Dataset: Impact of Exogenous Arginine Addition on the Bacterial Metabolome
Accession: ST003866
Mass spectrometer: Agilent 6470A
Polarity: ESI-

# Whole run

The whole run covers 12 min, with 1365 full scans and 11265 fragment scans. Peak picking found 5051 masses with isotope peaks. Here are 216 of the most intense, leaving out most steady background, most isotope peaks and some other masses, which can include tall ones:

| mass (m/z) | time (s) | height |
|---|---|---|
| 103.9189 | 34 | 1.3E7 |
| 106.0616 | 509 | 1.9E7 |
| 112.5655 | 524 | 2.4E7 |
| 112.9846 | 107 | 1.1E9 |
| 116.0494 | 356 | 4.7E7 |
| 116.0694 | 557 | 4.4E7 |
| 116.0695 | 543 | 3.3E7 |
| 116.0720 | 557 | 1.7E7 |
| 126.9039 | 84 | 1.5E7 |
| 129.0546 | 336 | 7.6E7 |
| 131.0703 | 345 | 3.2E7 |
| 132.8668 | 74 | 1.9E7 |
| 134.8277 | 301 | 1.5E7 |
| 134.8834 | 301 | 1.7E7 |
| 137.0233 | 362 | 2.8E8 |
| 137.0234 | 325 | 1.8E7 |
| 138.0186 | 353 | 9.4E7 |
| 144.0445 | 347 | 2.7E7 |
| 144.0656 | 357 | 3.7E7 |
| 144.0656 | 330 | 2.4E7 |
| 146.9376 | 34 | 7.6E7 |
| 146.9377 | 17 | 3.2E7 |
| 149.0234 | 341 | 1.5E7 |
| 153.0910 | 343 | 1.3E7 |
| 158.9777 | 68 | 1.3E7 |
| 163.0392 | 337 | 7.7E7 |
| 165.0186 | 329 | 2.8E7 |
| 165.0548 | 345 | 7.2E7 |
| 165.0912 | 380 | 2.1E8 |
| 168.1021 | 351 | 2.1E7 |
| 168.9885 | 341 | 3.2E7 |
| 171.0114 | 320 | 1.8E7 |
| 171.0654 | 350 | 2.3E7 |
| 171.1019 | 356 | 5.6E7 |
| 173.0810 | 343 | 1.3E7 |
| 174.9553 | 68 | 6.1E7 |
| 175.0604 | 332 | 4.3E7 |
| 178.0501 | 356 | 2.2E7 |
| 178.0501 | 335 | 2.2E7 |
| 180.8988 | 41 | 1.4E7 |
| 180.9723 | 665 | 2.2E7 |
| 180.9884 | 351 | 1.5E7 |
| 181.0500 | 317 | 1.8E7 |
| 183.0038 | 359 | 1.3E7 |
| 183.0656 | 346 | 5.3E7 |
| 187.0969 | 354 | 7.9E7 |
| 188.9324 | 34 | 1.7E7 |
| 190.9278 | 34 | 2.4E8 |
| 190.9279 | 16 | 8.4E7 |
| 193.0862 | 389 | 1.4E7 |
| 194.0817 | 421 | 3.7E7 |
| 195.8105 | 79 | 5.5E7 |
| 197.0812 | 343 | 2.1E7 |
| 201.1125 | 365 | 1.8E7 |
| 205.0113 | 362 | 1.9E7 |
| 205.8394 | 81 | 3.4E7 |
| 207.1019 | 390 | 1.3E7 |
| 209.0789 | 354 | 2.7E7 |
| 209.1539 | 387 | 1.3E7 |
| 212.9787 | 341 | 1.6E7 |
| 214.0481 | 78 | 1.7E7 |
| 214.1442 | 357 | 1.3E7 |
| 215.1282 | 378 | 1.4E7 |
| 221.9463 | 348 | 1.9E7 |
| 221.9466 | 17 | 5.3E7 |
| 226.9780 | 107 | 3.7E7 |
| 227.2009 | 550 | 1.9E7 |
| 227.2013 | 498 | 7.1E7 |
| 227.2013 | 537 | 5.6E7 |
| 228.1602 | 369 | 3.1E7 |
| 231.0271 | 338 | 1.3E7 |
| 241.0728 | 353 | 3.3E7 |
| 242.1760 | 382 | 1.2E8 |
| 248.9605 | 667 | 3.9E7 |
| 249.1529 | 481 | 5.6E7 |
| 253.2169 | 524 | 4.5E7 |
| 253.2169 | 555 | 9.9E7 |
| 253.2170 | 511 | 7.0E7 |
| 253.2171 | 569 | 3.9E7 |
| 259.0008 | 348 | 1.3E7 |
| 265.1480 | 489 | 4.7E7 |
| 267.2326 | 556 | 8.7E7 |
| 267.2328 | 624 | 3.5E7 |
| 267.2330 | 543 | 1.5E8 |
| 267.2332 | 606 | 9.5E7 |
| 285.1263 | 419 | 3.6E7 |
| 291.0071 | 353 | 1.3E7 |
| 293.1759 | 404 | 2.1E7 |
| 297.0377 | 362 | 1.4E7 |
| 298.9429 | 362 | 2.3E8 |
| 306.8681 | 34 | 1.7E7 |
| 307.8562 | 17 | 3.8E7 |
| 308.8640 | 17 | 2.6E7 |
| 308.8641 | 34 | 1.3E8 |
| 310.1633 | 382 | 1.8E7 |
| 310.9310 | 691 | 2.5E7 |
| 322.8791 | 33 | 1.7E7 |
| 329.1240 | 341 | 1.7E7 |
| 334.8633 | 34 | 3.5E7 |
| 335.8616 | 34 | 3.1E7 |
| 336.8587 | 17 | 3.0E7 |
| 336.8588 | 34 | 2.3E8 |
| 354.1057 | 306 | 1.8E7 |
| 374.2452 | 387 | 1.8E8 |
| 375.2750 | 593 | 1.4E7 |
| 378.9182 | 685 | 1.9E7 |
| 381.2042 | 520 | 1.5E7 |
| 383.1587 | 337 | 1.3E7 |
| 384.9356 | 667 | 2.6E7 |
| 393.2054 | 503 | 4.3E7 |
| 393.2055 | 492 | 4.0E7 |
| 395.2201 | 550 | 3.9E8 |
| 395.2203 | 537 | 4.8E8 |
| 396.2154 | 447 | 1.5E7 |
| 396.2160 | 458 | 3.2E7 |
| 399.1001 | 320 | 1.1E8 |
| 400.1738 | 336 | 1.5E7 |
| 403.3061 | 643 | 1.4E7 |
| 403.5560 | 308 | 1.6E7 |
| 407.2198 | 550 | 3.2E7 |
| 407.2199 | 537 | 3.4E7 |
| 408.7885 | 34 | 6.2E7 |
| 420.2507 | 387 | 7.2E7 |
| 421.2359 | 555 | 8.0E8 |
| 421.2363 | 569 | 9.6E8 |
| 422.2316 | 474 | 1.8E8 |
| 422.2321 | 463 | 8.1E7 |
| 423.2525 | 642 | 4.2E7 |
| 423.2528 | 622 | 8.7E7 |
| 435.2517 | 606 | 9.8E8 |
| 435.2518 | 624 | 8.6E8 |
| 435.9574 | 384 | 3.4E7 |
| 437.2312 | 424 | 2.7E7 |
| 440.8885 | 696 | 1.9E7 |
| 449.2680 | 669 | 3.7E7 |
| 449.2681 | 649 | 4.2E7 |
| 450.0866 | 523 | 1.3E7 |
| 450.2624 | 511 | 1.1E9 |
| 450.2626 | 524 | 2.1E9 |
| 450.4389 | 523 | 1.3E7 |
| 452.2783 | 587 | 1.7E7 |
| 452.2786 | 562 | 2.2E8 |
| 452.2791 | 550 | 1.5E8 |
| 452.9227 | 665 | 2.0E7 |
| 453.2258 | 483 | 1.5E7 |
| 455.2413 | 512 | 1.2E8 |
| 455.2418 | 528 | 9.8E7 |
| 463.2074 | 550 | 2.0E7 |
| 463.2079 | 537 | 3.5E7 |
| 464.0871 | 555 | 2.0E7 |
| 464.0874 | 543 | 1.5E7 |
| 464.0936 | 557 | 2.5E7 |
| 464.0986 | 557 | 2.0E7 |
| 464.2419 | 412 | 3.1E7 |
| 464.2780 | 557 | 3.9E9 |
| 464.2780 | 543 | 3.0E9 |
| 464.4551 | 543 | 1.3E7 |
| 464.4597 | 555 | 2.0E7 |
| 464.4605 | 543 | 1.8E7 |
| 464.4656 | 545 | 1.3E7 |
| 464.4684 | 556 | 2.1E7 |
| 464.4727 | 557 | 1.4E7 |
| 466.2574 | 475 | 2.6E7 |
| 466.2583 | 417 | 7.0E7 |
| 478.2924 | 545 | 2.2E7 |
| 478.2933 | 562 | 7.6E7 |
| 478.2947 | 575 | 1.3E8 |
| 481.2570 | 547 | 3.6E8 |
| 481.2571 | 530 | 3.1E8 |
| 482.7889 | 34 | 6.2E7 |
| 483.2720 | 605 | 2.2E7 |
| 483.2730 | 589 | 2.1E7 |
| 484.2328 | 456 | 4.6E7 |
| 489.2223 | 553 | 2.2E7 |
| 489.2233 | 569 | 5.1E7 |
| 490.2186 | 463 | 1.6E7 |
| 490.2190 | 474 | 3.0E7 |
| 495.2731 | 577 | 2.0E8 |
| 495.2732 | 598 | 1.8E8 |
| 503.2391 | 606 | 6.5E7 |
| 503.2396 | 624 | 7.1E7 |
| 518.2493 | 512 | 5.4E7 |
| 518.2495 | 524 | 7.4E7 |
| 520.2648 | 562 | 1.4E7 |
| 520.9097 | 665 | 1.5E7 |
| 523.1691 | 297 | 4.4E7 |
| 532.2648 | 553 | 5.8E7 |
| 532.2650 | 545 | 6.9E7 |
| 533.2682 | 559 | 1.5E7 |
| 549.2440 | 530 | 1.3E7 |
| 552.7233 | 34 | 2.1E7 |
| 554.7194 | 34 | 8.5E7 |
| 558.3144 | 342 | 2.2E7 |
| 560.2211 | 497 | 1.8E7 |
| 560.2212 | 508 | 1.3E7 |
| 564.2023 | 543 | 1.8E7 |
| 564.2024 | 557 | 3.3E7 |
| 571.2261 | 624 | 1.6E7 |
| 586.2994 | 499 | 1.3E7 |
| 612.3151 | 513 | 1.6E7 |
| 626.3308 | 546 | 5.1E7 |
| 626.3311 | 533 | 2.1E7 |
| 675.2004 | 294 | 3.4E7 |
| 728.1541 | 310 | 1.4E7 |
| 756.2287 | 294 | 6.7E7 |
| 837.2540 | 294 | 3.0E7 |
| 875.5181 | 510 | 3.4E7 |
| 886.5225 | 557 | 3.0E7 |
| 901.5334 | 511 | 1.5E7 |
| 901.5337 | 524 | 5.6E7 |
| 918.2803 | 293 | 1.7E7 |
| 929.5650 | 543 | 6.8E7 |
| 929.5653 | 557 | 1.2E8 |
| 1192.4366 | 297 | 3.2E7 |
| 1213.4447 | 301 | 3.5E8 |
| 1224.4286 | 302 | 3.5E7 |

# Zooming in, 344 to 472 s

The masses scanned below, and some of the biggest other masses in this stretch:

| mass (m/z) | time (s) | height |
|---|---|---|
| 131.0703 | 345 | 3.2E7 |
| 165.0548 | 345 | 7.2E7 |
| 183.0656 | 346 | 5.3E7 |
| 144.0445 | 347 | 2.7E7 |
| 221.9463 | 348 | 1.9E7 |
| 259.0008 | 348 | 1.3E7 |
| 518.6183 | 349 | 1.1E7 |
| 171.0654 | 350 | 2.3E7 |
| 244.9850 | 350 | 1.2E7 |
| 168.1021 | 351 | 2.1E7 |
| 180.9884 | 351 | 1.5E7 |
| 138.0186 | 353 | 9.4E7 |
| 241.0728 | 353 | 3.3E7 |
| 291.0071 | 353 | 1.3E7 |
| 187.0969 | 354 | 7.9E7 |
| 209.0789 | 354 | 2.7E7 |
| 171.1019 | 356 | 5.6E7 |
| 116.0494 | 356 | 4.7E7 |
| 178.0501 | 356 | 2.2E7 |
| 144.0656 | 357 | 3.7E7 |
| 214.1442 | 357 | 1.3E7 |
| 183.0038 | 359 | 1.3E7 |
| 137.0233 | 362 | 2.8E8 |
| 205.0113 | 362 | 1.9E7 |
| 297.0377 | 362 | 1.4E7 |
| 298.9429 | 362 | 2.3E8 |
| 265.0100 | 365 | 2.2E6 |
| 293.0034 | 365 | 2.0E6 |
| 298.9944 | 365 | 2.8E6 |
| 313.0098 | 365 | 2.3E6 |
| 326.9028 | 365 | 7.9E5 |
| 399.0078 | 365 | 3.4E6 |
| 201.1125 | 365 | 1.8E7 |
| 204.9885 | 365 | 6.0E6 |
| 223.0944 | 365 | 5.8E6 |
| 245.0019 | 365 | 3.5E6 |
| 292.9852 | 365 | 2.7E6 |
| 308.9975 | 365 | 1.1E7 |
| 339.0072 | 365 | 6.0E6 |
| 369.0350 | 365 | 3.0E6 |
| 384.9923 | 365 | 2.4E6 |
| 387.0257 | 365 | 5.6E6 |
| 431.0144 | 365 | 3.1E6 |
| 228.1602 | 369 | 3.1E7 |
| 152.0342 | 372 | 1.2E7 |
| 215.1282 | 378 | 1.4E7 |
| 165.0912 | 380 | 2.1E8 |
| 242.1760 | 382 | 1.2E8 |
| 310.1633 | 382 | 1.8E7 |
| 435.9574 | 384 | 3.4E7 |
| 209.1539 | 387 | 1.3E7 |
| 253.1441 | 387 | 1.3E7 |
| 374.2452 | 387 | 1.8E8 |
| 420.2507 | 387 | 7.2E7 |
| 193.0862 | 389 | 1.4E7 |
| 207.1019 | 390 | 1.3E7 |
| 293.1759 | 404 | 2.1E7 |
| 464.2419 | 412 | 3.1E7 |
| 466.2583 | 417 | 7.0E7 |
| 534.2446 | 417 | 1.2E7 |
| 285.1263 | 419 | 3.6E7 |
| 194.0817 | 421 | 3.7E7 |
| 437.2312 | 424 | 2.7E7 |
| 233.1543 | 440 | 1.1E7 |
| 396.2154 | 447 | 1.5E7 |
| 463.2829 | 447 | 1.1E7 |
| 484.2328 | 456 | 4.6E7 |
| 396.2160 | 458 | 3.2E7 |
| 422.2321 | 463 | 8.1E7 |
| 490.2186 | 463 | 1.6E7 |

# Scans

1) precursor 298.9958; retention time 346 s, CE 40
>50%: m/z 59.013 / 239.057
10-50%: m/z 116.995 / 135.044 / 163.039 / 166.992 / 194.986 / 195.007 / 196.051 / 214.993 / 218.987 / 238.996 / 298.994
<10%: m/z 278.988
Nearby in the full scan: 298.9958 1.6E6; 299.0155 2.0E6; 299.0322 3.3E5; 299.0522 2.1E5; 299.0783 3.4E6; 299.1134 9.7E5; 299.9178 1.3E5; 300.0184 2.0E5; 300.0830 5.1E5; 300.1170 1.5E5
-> Not annotated. The spectrum may be mixed.

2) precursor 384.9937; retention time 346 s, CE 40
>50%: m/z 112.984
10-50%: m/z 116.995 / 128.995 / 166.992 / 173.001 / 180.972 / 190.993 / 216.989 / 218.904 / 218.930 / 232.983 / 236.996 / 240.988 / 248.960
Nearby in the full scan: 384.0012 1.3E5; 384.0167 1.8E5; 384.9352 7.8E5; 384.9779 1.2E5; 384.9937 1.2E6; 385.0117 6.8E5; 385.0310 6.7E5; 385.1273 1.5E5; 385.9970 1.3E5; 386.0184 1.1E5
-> Tentative formulas, best first: C11H14ClN2O7S2-, score 0.13. The spectrum may be mixed.

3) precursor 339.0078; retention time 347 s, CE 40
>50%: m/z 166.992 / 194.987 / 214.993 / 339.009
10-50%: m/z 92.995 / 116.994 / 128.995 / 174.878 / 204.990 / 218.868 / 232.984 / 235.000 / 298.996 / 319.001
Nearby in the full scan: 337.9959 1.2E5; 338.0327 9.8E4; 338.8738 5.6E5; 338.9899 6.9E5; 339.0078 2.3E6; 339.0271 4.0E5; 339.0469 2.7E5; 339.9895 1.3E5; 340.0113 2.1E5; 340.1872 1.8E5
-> Neutral losses: HF to 319.001.

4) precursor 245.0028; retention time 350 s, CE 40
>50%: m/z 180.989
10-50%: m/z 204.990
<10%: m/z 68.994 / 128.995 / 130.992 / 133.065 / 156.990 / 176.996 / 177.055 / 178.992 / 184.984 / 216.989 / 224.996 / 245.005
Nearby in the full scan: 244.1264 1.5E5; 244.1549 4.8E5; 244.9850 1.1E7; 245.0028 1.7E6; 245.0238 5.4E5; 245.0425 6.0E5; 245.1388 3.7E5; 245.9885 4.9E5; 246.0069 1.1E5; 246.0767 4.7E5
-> Ion formula probably C8H3F6O2-. This ion alone may not settle the call. Much of the strong signal is not assigned to this ion. The spectrum may be mixed.

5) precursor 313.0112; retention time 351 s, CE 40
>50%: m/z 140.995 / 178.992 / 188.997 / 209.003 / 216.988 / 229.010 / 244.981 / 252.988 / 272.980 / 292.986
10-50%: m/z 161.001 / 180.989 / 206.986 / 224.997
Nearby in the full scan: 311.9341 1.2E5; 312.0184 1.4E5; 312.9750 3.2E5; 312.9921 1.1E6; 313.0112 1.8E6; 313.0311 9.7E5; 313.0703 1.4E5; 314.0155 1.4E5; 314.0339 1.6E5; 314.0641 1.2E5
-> Reads as metal adduct ion. The spectrum may be mixed.

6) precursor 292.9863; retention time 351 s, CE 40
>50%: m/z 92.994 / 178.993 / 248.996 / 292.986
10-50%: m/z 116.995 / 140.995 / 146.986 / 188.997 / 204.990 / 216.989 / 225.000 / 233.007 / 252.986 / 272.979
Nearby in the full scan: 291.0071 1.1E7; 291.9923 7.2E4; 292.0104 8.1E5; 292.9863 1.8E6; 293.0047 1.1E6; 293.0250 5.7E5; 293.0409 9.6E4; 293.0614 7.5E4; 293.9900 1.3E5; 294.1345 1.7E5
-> Likely copper adduct ion: CuC11H8N3O3-. The spectrum may be mixed.

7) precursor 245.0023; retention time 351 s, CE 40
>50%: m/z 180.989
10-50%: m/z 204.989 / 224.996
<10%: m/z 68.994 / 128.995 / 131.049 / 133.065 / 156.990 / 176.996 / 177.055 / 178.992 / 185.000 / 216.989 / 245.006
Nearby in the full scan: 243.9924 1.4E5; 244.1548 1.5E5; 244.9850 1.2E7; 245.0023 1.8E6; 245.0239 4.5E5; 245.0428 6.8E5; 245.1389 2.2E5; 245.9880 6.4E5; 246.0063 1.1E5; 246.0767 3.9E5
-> Ion formula probably C8H3F6O2-. This ion alone may not settle the call. Much of the strong signal is not assigned to this ion. The spectrum may be mixed.

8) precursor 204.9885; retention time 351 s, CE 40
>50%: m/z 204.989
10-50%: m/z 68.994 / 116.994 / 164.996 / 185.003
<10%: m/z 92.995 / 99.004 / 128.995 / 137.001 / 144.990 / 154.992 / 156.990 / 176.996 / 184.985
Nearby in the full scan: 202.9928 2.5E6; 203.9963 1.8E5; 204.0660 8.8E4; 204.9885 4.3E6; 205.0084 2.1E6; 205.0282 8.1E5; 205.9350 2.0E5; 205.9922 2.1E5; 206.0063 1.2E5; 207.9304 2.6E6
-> Ion formula probably C6F7-. This ion alone may not settle the call.

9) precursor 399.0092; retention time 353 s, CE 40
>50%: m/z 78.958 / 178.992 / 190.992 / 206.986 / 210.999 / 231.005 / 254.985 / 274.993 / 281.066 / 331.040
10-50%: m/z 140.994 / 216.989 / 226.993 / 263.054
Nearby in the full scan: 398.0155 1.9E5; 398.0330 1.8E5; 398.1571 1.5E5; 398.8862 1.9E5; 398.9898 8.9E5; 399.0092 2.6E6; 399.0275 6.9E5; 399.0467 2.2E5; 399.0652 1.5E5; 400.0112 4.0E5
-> Unassigned.

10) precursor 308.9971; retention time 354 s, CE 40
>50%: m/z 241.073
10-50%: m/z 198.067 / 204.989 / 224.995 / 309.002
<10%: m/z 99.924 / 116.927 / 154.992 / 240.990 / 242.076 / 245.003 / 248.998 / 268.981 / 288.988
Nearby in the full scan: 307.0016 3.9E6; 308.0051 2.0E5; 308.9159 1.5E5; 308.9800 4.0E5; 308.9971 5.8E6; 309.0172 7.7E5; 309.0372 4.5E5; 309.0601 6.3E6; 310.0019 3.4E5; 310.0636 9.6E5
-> Ion formula probably C12H3F6O3-. A better scan would help confirm this. Much of the strong signal is not assigned to this ion. The spectrum may be mixed.

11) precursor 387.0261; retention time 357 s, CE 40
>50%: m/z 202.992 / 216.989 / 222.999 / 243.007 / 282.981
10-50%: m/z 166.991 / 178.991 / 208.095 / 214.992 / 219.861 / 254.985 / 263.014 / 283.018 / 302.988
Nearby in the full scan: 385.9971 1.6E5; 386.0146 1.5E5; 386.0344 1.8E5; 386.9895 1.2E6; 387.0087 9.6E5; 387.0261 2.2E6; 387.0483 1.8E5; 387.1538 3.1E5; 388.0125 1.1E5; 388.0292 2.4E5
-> Neutral losses: C5H8O4 to 254.985. Tentative formulas, best first: C15H10F3N2O5S-, score 0.14. The spectrum may be mixed.

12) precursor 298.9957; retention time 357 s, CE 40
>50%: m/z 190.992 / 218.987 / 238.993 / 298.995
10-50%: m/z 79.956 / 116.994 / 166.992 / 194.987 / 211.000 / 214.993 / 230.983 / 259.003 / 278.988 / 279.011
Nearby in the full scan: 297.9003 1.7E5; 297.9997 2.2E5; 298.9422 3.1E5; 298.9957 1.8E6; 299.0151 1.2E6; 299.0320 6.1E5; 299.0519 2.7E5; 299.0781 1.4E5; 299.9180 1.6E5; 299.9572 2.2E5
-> Neutral losses: HF to 278.988. Tentative formulas, best first: C10H7N2O7S-, score 0.13. The spectrum may be mixed.

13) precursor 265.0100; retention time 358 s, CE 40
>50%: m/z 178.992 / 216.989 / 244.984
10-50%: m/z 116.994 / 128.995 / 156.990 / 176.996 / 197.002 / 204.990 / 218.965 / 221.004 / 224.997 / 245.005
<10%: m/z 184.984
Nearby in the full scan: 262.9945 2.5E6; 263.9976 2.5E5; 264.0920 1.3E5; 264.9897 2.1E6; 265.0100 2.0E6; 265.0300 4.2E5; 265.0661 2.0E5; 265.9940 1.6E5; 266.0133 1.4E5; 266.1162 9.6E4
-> Ion formula probably C8H4F7O2-. This ion alone may not settle the call. The spectrum may be mixed.
Fragment ions:
- 116.994 = C5F3-
- 156.990 = C2F7-
- 184.984 = C3F7O- loss of C5H4O
- 216.989 = C7F7- loss of CH4O2
- 221.004 = C6H3F6O2- loss of C2HF
- 245.005 = C8H3F6O2- loss of HF

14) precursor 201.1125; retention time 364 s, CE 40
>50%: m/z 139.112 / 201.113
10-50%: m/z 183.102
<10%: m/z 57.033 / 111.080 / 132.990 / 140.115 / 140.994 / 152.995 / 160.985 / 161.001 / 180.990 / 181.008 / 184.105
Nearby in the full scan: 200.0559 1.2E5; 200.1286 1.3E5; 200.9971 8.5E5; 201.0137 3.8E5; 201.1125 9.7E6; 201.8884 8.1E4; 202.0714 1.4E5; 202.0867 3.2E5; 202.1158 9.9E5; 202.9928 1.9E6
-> Ion formula probably C10H17O4-. This spectrum alone may not be enough to confirm it.
Ranked candidates for C10H18O4 [M-H]-:
- Sebacic acid, O=C(O)CCCCCCCCC(=O)O, p=18%
- 3,4-dimethyloctanedioic acid, CC(CCCC(=O)O)C(C)CC(=O)O, p=4%
- other, p=78%
Fragment ions:
- 57.033 = C3H5O-
- 111.080 = C7H11O- loss of C3H6O3
- 139.112 = C9H15O- loss of CH2O3
- 183.102 = C10H15O3- loss of H2O
- 201.113 = precursor

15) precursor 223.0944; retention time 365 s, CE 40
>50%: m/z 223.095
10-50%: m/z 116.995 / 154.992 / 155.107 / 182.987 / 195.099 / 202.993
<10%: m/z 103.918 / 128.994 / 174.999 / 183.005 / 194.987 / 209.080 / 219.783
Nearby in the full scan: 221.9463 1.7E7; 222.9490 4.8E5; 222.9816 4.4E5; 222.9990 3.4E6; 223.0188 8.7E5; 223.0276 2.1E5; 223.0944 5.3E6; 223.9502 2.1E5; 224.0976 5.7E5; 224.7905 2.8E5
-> Ion formula C10H16NaO4-; adduct and structure open. This ion alone may not settle the call. The spectrum may be mixed.

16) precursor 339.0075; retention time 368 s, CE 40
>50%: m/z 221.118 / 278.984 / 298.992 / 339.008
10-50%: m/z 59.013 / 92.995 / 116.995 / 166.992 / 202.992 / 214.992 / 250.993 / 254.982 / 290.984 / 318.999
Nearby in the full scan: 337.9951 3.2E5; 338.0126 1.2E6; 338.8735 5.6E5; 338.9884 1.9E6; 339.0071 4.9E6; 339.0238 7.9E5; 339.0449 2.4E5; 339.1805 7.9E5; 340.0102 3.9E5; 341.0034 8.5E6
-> Neutral losses: HF to 318.999, C2H4O2 to 278.984.

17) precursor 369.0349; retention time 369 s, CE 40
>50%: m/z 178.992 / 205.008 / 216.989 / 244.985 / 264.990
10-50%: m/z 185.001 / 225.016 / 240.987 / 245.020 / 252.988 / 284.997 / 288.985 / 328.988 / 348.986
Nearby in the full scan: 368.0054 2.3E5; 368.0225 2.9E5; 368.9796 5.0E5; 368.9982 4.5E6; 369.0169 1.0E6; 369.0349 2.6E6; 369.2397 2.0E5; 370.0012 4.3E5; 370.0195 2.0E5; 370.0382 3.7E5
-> Tentative formulas, best first: C9H13N4O10S-, score 0.08. The spectrum may be mixed.

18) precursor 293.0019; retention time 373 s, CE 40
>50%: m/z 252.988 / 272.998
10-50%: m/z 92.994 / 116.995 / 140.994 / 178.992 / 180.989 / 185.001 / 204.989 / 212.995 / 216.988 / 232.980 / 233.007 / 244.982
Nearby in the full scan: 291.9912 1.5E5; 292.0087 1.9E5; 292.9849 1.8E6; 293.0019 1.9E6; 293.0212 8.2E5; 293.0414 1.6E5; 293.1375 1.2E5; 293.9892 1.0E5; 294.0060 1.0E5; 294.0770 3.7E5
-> Reads as metal adduct ion. The spectrum may be mixed.

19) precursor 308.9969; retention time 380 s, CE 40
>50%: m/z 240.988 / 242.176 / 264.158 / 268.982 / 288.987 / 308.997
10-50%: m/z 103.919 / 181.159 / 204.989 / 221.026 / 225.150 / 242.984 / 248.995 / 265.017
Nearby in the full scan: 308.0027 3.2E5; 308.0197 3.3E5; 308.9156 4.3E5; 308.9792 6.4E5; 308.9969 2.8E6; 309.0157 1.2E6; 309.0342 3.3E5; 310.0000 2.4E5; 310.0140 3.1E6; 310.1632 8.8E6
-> Reads as metal adduct ion. The spectrum may be mixed.

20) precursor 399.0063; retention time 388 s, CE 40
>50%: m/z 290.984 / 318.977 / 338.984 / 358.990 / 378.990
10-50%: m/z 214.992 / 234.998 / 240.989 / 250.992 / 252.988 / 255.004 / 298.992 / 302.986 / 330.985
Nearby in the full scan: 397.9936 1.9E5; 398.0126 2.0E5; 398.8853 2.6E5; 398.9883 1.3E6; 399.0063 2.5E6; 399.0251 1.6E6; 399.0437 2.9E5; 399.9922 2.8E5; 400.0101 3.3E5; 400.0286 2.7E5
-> Neutral losses: C2H4O2 to 338.984. Tentative formulas, best first: C13H11N4O7S2-, score 0.09. The spectrum may be mixed.

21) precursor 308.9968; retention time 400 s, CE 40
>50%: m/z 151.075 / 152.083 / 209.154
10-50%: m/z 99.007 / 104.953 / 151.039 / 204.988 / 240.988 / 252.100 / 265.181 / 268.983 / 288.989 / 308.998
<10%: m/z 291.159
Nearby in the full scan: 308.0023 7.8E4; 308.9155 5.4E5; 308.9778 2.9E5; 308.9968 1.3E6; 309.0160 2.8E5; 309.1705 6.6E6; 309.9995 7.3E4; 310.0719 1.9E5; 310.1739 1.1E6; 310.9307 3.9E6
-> Ion formula probably C12H3F6O3-. A better scan would help confirm this. The spectrum may be mixed.

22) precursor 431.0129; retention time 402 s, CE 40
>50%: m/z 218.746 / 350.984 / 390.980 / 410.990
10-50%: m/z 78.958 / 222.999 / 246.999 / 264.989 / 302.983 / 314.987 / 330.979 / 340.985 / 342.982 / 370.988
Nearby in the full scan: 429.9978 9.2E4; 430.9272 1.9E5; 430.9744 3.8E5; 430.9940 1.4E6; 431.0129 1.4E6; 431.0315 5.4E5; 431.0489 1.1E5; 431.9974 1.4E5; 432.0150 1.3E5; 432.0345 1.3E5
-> Tentative formulas, best first: C16H16ClN2O6S2-, score 0.17. The spectrum may be mixed.

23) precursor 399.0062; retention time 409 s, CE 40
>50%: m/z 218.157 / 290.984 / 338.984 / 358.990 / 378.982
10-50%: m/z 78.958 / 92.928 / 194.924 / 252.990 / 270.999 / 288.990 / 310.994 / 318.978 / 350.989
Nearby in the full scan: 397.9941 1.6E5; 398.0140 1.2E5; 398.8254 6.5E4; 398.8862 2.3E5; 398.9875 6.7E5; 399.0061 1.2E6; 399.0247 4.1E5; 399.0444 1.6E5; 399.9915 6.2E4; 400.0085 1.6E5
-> Neutral losses: C2H4O2 to 338.984. Tentative formulas, best first: C11H16N2O8PS2-, score 0.10. The spectrum may be mixed.

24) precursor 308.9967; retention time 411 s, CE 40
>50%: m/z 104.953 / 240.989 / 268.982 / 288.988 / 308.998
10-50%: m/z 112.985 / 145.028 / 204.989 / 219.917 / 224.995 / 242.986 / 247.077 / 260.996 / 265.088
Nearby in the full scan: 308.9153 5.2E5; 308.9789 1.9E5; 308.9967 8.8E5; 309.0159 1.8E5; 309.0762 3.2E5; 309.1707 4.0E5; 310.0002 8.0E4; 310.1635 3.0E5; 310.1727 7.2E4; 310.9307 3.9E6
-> Ion formula probably C12H3F6O3-. A better scan would help confirm this. Much of the strong signal is not assigned to this ion. The spectrum may be mixed.

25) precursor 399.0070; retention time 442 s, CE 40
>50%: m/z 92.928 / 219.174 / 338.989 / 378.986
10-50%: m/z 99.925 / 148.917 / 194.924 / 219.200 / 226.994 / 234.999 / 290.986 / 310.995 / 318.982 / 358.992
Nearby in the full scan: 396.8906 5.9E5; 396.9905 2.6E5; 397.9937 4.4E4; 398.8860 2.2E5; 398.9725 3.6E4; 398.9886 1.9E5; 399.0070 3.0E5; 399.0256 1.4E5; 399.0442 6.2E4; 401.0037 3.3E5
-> Reads as inorganic or metal-containing ion. A better scan would help confirm this. The spectrum may be mixed.

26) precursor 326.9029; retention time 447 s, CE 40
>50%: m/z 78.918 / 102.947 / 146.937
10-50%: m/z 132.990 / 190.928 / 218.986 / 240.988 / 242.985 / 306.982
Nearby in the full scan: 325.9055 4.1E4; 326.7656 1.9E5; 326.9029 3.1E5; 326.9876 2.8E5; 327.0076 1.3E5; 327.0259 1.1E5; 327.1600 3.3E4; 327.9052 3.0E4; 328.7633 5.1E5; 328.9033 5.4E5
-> Reads as inorganic or metal-containing ion. The spectrum may be mixed.

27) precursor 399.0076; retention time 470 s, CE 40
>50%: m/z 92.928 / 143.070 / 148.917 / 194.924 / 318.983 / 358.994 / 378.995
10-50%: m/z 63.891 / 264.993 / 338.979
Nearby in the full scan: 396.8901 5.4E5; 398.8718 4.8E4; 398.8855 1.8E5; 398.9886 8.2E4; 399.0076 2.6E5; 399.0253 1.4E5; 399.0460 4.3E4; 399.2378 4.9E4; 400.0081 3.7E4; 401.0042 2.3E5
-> Reads as inorganic or metal-containing ion. The spectrum may be mixed.

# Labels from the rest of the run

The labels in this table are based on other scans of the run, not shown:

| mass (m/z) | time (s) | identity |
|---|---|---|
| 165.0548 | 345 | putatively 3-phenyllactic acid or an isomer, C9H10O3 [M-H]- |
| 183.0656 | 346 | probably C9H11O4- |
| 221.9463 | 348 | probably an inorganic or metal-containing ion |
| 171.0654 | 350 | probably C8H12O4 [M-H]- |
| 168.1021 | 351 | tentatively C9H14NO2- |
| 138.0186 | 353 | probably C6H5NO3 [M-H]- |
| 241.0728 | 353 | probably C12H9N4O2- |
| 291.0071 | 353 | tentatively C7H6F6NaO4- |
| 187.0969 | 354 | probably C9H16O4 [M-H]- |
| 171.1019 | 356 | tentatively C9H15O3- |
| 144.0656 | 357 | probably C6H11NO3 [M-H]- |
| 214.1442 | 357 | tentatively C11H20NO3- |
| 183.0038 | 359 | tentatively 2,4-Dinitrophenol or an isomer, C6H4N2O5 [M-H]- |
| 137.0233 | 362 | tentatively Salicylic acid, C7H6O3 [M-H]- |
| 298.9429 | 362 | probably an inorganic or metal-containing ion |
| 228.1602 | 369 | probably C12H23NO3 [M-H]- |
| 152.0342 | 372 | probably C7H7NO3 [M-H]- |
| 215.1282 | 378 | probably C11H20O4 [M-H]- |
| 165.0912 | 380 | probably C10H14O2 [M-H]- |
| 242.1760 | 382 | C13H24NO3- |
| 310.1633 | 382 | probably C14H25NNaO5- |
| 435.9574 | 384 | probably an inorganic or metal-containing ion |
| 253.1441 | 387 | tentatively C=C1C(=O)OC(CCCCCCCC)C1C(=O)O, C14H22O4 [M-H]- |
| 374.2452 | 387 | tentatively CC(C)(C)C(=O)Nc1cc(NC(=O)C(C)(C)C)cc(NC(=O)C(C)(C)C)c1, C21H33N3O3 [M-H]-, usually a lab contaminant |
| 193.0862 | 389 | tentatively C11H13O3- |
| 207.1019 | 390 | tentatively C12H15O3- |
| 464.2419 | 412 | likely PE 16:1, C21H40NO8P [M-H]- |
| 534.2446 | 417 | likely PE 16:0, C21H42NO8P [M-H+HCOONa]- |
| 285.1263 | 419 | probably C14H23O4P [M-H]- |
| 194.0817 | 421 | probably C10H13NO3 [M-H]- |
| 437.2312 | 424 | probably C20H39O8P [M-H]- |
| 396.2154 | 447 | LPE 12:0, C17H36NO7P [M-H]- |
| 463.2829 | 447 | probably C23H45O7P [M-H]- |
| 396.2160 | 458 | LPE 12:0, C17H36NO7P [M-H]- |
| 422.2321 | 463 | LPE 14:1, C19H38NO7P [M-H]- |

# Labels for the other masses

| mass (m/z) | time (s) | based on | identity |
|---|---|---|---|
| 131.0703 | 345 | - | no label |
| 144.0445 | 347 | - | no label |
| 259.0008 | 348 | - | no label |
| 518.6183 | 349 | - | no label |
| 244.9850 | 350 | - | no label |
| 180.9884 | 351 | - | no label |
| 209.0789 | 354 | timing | probably [M+Na-2H]- of the molecule that gives 187.0969 (C9H16O4) |
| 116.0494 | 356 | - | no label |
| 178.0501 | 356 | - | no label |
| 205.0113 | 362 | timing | probably [M-H+HCOONa]- of the molecule that gives 137.0233 (tentatively Salicylic acid) |
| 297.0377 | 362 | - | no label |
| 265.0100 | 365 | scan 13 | tentatively C8H4F7O2- (the spectrum may be mixed) |
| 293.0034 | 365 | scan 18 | probably a metal adduct ion |
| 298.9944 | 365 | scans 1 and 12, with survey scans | probably an isotope peak of 296.9971 |
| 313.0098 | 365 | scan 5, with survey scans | probably an isotope peak of 311.0121 |
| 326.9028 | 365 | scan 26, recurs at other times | probably an inorganic or metal-containing ion (perhaps background, or a peak's tail) |
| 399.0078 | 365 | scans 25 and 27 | probably an inorganic or metal-containing ion |
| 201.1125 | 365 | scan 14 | tentatively C10H17O4- |
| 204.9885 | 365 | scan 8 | tentatively C6F7- |
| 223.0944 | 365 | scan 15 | probably C10H16NaO4- (the spectrum may be mixed) |
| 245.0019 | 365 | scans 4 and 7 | tentatively C8H3F6O2- (the spectrum may be mixed) |
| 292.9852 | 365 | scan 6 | probably a copper adduct ion |
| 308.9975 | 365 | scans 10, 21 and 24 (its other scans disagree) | tentatively C12H3F6O3- (the spectrum may be mixed) |
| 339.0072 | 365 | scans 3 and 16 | no label |
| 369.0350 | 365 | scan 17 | no label |
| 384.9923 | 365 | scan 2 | no label |
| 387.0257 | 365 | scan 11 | no label |
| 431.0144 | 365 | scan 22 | no label |
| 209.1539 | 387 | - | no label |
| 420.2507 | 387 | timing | probably [M+HCOO]- of the molecule that gives 374.2452 (C21H33N3O3), usually a lab contaminant |
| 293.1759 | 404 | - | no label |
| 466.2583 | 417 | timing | probably [M-H]- of the molecule that gives 534.2446 (likely PE 16:0) |
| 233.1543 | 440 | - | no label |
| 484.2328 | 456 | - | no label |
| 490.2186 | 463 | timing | probably [M-H+HCOONa]- of the molecule that gives 422.2321 (LPE 14:1) |

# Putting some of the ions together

- At 354 s, 2 masses probably come from one molecule, C9H16O4: 187.0969 [M-H]- and 209.0789 [M+Na-2H]-.
- At 362 s, 2 masses probably come from one molecule, tentatively Salicylic acid (C7H6O3): 137.0233 [M-H]- and 205.0113 [M-H+HCOONa]-.
- At 387 s, 2 masses probably come from one molecule, tentatively CC(C)(C)C(=O)Nc1cc(NC(=O)C(C)(C)C)cc(NC(=O)C(C)(C)C)c1 (C21H33N3O3), usually a lab contaminant: 374.2452 [M-H]- and 420.2507 [M+HCOO]-.
- At 417 s, 2 masses probably come from one molecule, likely PE 16:0 (C21H42NO8P): 534.2446 [M-H+HCOONa]- and 466.2583 [M-H]-.
- At 463 s, 2 masses probably come from one molecule, LPE 14:1 (C19H38NO7P): 422.2321 [M-H]- and 490.2186 [M-H+HCOONa]-.